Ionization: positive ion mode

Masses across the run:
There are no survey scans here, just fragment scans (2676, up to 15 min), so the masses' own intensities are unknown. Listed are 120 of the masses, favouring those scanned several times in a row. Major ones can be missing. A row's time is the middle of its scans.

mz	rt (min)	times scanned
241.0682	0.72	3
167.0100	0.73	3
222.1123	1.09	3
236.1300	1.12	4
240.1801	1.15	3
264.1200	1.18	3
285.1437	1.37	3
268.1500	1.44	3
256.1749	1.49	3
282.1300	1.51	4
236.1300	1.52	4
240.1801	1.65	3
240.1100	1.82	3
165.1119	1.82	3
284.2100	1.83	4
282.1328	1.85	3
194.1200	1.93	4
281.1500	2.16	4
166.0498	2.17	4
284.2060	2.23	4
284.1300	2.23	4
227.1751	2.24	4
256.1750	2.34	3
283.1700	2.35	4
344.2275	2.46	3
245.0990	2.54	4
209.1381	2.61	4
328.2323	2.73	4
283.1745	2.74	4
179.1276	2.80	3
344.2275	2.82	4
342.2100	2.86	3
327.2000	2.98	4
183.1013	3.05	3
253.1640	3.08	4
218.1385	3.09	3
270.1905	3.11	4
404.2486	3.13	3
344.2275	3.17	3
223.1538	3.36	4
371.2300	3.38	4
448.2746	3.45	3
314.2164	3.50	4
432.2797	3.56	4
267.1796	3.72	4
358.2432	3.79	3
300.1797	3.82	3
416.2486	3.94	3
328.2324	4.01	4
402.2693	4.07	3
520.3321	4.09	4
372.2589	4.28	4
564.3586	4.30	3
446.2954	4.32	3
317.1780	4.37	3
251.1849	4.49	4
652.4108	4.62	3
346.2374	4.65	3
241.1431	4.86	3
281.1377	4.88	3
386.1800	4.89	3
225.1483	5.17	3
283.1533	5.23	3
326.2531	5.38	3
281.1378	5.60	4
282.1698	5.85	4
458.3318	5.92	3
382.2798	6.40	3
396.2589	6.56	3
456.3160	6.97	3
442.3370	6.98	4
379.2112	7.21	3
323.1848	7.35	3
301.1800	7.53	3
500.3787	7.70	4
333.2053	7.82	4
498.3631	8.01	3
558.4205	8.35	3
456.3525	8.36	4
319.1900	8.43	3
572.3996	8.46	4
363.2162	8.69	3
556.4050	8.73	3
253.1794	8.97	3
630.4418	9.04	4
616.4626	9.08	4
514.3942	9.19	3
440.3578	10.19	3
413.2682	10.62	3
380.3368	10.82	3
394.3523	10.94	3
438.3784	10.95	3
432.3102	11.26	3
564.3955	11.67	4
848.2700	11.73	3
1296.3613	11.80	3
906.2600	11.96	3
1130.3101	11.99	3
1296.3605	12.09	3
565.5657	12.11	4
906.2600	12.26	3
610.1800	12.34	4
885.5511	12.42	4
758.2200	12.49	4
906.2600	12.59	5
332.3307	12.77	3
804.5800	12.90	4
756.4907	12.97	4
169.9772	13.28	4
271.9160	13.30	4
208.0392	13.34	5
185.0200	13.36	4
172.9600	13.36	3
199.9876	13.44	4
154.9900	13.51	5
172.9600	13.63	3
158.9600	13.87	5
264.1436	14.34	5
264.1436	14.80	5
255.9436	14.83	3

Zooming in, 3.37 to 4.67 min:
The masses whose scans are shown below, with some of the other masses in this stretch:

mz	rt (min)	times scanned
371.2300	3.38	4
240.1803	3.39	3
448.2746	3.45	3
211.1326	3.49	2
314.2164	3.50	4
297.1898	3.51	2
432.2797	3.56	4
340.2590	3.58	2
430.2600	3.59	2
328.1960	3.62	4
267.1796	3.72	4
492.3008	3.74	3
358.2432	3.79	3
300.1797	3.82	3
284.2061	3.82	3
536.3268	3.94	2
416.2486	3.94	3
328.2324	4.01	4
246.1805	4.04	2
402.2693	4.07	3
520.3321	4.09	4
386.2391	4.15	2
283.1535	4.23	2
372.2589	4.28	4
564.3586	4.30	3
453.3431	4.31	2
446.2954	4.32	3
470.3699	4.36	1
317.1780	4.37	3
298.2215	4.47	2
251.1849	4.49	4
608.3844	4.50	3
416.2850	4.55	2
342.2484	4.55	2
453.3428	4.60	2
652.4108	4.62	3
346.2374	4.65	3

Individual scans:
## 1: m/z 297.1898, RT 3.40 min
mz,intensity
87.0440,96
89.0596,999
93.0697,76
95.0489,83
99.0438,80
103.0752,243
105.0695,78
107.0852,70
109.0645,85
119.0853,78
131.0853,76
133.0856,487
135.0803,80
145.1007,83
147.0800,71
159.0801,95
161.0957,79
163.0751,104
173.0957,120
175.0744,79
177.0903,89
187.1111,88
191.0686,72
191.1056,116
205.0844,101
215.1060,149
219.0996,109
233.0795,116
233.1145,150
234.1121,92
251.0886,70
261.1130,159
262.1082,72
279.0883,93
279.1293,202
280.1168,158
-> C13H29O7+; most likely C13H28O7 as [M+H]+. No structure assigned. This scan alone may not settle the call.
Assigned peaks:
87.0440 = C4H7O2+
89.0596 = C4H9O2+
93.0697 = C7H9+
95.0489 = C6H7O+
99.0438 = C5H7O2+
103.0752 = C5H11O2+
105.0695 = C8H9+
107.0852 = C8H11+
109.0645 = C7H9O+
119.0853 = C9H11+
131.0853 = C10H11+
135.0803 = C9H11O+
147.0800 = C10H11O+
159.0801 = C11H11O+
161.0957 = C11H13O+
163.0751 = C10H11O2+
Chance of each structure for C13H28O7 [M+H]+:
hexaethylene glycol monomethyl ether, COCCOCCOCCOCCOCCOCCO 0.36
something else 0.64

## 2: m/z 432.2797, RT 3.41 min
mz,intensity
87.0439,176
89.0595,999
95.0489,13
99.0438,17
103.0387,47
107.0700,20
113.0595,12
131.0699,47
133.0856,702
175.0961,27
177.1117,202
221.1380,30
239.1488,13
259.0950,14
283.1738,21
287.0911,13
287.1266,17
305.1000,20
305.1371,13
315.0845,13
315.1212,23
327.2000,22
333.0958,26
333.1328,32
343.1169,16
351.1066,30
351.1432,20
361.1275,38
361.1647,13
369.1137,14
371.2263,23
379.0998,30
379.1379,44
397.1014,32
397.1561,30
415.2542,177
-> Likely Nonaethylene glycol, OCCOCCOCCOCCOCCOCCOCCOCCOCCO (C18H38O10, [M+NH4]+). Class: Organooxygen compounds.
Assigned peaks:
87.0439 = C4H7O2+
89.0595 = C4H9O2+ from *CCOCCO
103.0387 = C4H7O3+
131.0699 = C6H11O3+
177.1117 = C8H17O4+ from *CCOCCOCCOCCO
Chance of each structure for C18H38O10 [M+NH4]+:
Nonaethylene glycol, OCCOCCOCCOCCOCCOCCOCCOCCOCCO 0.86
something else 0.14

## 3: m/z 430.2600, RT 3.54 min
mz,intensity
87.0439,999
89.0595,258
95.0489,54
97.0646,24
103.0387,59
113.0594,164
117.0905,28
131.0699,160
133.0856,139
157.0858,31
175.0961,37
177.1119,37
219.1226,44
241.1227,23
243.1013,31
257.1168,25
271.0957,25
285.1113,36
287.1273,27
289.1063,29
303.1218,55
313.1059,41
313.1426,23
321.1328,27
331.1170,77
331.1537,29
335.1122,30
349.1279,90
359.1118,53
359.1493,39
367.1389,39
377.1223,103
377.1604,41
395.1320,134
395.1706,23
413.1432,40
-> Fragments with one fitting formula: 131.0699 C6H11O3+, 113.0594 C6H9O2+, 103.0387 C4H7O3+, 95.0489 C6H7O+, 89.0595 C4H9O2+, 87.0439 C4H7O2+. Possible markers: 89.0595 (polyethylene glycol unit).

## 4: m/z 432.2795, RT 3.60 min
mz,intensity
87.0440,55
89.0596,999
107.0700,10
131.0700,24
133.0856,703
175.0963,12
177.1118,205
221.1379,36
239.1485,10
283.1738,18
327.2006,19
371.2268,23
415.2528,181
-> Likely Nonaethylene glycol, OCCOCCOCCOCCOCCOCCOCCOCCOCCO (C18H38O10, [M+NH4]+).
Assigned peaks:
87.0440 = C4H7O2+
89.0596 = C4H9O2+ from *CCOCCO
177.1118 = C8H17O4+ from *CCOCCOCCOCCO
415.2528 = C18H39O10+ loss of NH3
Chance of each structure for C18H38O10 [M+NH4]+:
Nonaethylene glycol, OCCOCCOCCOCCOCCOCCOCCOCCOCCO 0.88
something else 0.12

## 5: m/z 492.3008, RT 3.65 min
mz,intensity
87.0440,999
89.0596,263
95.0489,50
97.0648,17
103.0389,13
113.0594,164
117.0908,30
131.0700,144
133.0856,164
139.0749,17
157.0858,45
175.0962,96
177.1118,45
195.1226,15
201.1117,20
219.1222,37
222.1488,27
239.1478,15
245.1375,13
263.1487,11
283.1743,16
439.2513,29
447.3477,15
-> Tentatively OCCOCCOCCOCCOCCOOCCOCCOCCOCCOCCO or a related isomer (C20H42O12, [M+NH4]+).
Assigned peaks:
87.0440 = C4H7O2+
89.0596 = C4H9O2+
95.0489 = C6H7O+
113.0594 = C6H9O2+
131.0700 = C6H11O3+
157.0858 = C8H13O3+
175.0962 = C8H15O4+
177.1118 = C8H17O4+
Chance of each structure for C20H42O12 [M+NH4]+:
OCCOCCOCCOCCOCCOOCCOCCOCCOCCOCCO 0.20
something else 0.80

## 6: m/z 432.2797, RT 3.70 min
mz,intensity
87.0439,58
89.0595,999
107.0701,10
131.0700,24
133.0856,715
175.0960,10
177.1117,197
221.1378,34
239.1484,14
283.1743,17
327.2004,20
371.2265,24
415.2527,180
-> Likely Nonaethylene glycol, OCCOCCOCCOCCOCCOCCOCCOCCOCCO (C18H38O10, [M+NH4]+). Class: Organooxygen compounds.
Assigned peaks:
87.0439 = C4H7O2+
89.0595 = C4H9O2+ from *CCOCCO
177.1117 = C8H17O4+ from *CCOCCOCCOCCO
415.2527 = C18H39O10+ loss of NH3
Chance of each structure for C18H38O10 [M+NH4]+:
Nonaethylene glycol, OCCOCCOCCOCCOCCOCCOCCOCCOCCO 0.88
something else 0.12

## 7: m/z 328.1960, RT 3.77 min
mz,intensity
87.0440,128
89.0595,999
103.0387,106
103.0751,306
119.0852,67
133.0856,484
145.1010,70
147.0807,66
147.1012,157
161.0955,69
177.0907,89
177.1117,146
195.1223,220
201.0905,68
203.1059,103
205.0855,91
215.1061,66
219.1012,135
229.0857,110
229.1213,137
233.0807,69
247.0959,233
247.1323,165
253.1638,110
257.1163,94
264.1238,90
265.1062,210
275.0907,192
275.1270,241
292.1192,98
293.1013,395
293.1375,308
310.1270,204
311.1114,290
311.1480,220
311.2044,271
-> The ion is C13H30NO8+. This scan alone may not settle the call.

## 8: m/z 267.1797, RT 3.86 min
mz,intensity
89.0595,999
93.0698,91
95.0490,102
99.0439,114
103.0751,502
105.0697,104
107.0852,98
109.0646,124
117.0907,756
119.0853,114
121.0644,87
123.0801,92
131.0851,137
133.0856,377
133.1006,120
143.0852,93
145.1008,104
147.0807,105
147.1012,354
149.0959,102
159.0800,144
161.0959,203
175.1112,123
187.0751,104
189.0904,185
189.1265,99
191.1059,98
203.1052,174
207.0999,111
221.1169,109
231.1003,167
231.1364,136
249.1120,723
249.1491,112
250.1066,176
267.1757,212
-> C12H27O6+; most likely C12H26O6 as [M+H]+. No structure assigned.
Assigned peaks:
89.0595 = C4H9O2+
93.0698 = C7H9+
95.0490 = C6H7O+
99.0439 = C5H7O2+
103.0751 = C5H11O2+
105.0697 = C8H9+
107.0852 = C8H11+
109.0646 = C7H9O+
117.0907 = C6H13O2+
119.0853 = C9H11+
121.0644 = C8H9O+
123.0801 = C8H11O+
131.0851 = C10H11+
143.0852 = C11H11+
147.1012 = C7H15O3+
149.0959 = C10H13O+

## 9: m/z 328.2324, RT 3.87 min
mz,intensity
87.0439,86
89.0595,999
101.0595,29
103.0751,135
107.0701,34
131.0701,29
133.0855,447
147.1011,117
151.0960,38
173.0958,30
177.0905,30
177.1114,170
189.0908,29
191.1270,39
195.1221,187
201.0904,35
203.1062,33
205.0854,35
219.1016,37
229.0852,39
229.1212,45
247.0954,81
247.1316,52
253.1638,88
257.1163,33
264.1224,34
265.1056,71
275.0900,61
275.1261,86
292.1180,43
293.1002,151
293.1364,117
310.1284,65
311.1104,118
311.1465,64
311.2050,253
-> C14H34NO7+; most likely C14H30O7 as [M+NH4]+. No structure assigned.
Assigned peaks:
87.0439 = C4H7O2+
89.0595 = C4H9O2+
103.0751 = C5H11O2+
147.1011 = C7H15O3+
177.1114 = C8H17O4+
195.1221 = C8H19O5+
253.1638 = C11H25O6+ loss of C3H9NO
311.2050 = C14H31O7+ loss of NH3
Chance of each structure for C14H30O7 [M+NH4]+:
OCCCOCCOCCOCCOCCOCCCO 0.10
OCCCOCCCOCCOCCOCCOCCO (in silico) 0.05
CC(O)COC(C)COCCOCCOCCOCCO (in silico) 0.04
something else 0.81

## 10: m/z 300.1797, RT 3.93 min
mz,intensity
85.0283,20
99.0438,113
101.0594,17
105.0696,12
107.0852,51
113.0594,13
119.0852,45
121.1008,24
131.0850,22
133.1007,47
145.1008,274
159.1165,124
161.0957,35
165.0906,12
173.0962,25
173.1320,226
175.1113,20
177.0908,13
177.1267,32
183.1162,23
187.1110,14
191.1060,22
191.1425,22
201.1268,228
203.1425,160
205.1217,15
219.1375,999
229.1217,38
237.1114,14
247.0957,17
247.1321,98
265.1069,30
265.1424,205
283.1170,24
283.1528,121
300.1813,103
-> The ion is C15H26NO5+.
Assigned peaks:
99.0438 = C5H7O2+
107.0852 = C8H11+
119.0852 = C9H11+
173.1320 = C13H17+
201.1268 = C14H17O+
203.1425 = C14H19O+
219.1375 = C14H19O2+
247.1321 = C15H19O3+ loss of 2 H2O + NH3
265.1424 = C15H21O4+ loss of H2O + NH3
283.1528 = C15H23O5+ loss of NH3
300.1813 = C15H26NO5+ (precursor)

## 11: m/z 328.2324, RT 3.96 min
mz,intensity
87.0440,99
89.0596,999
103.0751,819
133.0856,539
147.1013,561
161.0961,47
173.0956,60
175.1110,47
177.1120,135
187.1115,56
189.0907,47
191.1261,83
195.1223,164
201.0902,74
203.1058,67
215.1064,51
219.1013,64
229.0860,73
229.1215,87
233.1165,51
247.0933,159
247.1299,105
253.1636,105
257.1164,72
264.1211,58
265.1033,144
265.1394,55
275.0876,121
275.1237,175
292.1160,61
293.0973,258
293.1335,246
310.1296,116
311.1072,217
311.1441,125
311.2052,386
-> C14H34NO7+; most likely C14H30O7 as [M+NH4]+. No structure assigned.
Assigned peaks:
87.0440 = C4H7O2+
89.0596 = C4H9O2+
103.0751 = C5H11O2+
147.1013 = C7H15O3+
161.0961 = C11H13O+
173.0956 = C12H13O+
175.1110 = C12H15O+
177.1120 = C8H17O4+
195.1223 = C8H19O5+
253.1636 = C11H25O6+ loss of C3H9NO
311.2052 = C14H31O7+ loss of NH3
Chance of each structure for C14H30O7 [M+NH4]+:
OCCCOCCOCCOCCOCCOCCCO 0.10
OCCCOCCCOCCOCCOCCOCCO (in silico) 0.05
CC(O)COC(C)COCCOCCOCCOCCO (in silico) 0.04
something else 0.81

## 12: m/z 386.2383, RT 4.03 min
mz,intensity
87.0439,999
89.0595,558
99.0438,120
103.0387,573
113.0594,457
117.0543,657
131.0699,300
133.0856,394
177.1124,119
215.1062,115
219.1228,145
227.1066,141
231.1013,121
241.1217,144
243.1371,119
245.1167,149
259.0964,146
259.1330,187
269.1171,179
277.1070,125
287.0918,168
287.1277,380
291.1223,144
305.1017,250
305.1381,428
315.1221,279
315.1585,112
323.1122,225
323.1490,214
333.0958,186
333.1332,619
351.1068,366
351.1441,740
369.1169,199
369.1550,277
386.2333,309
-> C16H36NO9+; most likely C16H32O9 as [M+NH4]+. No structure assigned. Some main peaks are unassigned, so the spectrum may be mixed.

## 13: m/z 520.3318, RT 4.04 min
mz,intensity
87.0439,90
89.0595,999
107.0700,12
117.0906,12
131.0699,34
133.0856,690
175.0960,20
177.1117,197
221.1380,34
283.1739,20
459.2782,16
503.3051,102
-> [M+NH4]+ of undecaethylene glycol (C22H46O12); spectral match. O(CCOCCOCCO)CCOCCOCCOCCOCCOCCOCCOCCO.
Assigned peaks:
87.0439 = C4H7O2+
89.0595 = C4H9O2+ from *CCOCCO
131.0699 = C6H11O3+
175.0960 = C8H15O4+
177.1117 = C8H17O4+ from *CCOCCOCCOCCO
221.1380 = C10H21O5+ from *CCOCCOCCOCCOCCO
503.3051 = C22H47O12+ loss of NH3

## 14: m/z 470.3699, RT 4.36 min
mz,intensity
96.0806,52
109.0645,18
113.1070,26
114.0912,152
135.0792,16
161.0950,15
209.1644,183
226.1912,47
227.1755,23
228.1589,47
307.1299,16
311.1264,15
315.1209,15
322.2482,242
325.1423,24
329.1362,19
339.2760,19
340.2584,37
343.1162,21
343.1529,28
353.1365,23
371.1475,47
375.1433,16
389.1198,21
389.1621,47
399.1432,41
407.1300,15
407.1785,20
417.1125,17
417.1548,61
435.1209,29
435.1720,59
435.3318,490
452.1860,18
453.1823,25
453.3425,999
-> [M+NH4]+ of C24H44N4O4; best candidate, uncertain: O=C1CCCCCNC(=O)CCCCCNC(=O)CCCCCNC(=O)CCCCCN1.
Assigned peaks:
96.0806 = C6H10N+
114.0912 = C6H12NO+
209.1644 = C12H21N2O+
226.1912 = C12H24N3O+
228.1589 = C12H22NO3+
322.2482 = C18H32N3O2+
435.3318 = C24H43N4O3+ loss of H2O + NH3
453.3425 = C24H45N4O4+ loss of NH3
Chance of each structure for C24H44N4O4 [M+NH4]+:
O=C1CCCCCNC(=O)CCCCCNC(=O)CCCCCNC(=O)CCCCCN1 0.60
something else 0.40

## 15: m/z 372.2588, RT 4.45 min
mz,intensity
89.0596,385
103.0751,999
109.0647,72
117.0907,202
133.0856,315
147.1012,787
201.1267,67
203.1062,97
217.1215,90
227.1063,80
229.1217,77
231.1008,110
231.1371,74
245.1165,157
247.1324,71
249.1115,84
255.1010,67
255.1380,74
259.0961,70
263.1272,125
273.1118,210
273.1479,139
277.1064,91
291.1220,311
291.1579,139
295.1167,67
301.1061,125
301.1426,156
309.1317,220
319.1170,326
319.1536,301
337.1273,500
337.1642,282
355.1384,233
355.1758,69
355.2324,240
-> C16H38NO8+; most likely C16H34O8 as [M+NH4]+. No structure assigned.

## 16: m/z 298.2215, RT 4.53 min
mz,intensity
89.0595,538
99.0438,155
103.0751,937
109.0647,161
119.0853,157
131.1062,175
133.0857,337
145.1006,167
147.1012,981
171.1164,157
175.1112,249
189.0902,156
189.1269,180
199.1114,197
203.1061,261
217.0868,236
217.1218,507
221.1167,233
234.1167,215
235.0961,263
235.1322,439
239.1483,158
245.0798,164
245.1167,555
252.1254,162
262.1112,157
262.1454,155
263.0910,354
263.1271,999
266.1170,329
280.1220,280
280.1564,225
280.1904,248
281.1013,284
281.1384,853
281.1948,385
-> Tentative composition C13H32NO6+. This scan alone may not settle the call. Some main peaks are unassigned, so the spectrum may be mixed.

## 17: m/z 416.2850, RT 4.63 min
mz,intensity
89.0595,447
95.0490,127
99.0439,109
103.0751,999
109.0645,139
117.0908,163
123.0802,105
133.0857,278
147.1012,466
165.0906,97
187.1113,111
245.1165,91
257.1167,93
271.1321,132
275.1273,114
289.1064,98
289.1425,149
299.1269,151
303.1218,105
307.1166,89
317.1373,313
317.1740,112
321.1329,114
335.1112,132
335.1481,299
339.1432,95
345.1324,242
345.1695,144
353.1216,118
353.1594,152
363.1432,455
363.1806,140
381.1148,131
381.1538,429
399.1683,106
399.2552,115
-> Tentatively COCCOCCOCCOCCOCCOCCOCCOCCOC or a related isomer (C18H38O9, [M+NH4]+).

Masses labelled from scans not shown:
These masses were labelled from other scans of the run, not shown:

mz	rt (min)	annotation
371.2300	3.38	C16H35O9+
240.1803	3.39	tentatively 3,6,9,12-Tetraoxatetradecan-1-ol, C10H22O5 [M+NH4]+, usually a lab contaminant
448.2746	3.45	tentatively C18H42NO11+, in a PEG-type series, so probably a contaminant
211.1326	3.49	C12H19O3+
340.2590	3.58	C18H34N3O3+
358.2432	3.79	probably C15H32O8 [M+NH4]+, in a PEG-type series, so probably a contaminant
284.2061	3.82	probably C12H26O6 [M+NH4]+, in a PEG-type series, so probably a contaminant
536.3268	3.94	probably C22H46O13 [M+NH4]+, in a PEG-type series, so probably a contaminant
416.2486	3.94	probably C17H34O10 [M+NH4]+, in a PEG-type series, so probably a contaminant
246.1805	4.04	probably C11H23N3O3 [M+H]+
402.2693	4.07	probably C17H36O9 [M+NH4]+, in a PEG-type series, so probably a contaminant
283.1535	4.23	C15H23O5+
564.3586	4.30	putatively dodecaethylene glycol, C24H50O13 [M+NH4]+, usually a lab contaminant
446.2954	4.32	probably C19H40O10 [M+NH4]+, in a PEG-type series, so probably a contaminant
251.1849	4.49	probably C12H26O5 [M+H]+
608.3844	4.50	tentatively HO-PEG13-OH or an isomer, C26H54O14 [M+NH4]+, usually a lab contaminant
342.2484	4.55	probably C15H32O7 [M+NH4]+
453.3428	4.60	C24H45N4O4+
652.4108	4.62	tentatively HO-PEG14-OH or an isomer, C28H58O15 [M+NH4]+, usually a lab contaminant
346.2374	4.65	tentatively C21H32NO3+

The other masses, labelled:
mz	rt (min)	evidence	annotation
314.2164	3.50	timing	probably [M+NH4]+ of the molecule that gives 297.1898 (C13H28O7)
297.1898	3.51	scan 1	probably C13H28O7 [M+H]+
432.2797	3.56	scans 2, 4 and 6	likely Nonaethylene glycol, C18H38O10 [M+NH4]+, usually a lab contaminant
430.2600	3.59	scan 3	unassigned
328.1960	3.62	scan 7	probably C13H30NO8+
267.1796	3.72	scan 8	probably C12H26O6 [M+H]+
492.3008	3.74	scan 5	tentatively OCCOCCOCCOCCOCCOOCCOCCOCCOCCOCCO or an isomer, C20H42O12 [M+NH4]+, usually a lab contaminant
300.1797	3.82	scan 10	C15H26NO5+
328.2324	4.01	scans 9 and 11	probably C14H30O7 [M+NH4]+, in a PEG-type series, so probably a contaminant
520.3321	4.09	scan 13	putatively undecaethylene glycol, C22H46O12 [M+NH4]+, usually a lab contaminant
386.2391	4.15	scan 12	probably C16H32O9 [M+NH4]+ (the spectrum may be mixed), in a PEG-type series, so probably a contaminant
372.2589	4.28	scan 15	probably C16H34O8 [M+NH4]+, in a PEG-type series, so probably a contaminant
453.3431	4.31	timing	probably [M+H]+ of the molecule that gives 470.3699 (tentatively O=C1CCCCCNC(=O)CCCCCNC(=O)CCCCCNC(=O)CCCCCN1), usually a lab contaminant
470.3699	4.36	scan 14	tentatively O=C1CCCCCNC(=O)CCCCCNC(=O)CCCCCNC(=O)CCCCCN1, C24H44N4O4 [M+NH4]+, usually a lab contaminant
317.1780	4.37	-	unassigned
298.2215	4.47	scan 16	tentatively C13H32NO6+ (the spectrum may be mixed)
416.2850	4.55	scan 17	tentatively COCCOCCOCCOCCOCCOCCOCCOCCOC or an isomer, C18H38O9 [M+NH4]+, usually a lab contaminant

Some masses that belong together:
- At 3.51 min, 2 masses probably come from one molecule, C13H28O7: 297.1898 [M+H]+ and 314.2164 [M+NH4]+.
- At 4.36 min, 2 masses probably come from one molecule, tentatively O=C1CCCCCNC(=O)CCCCCNC(=O)CCCCCNC(=O)CCCCCN1 (C24H44N4O4), usually a lab contaminant: 470.3699 [M+NH4]+ and 453.3431 [M+H]+.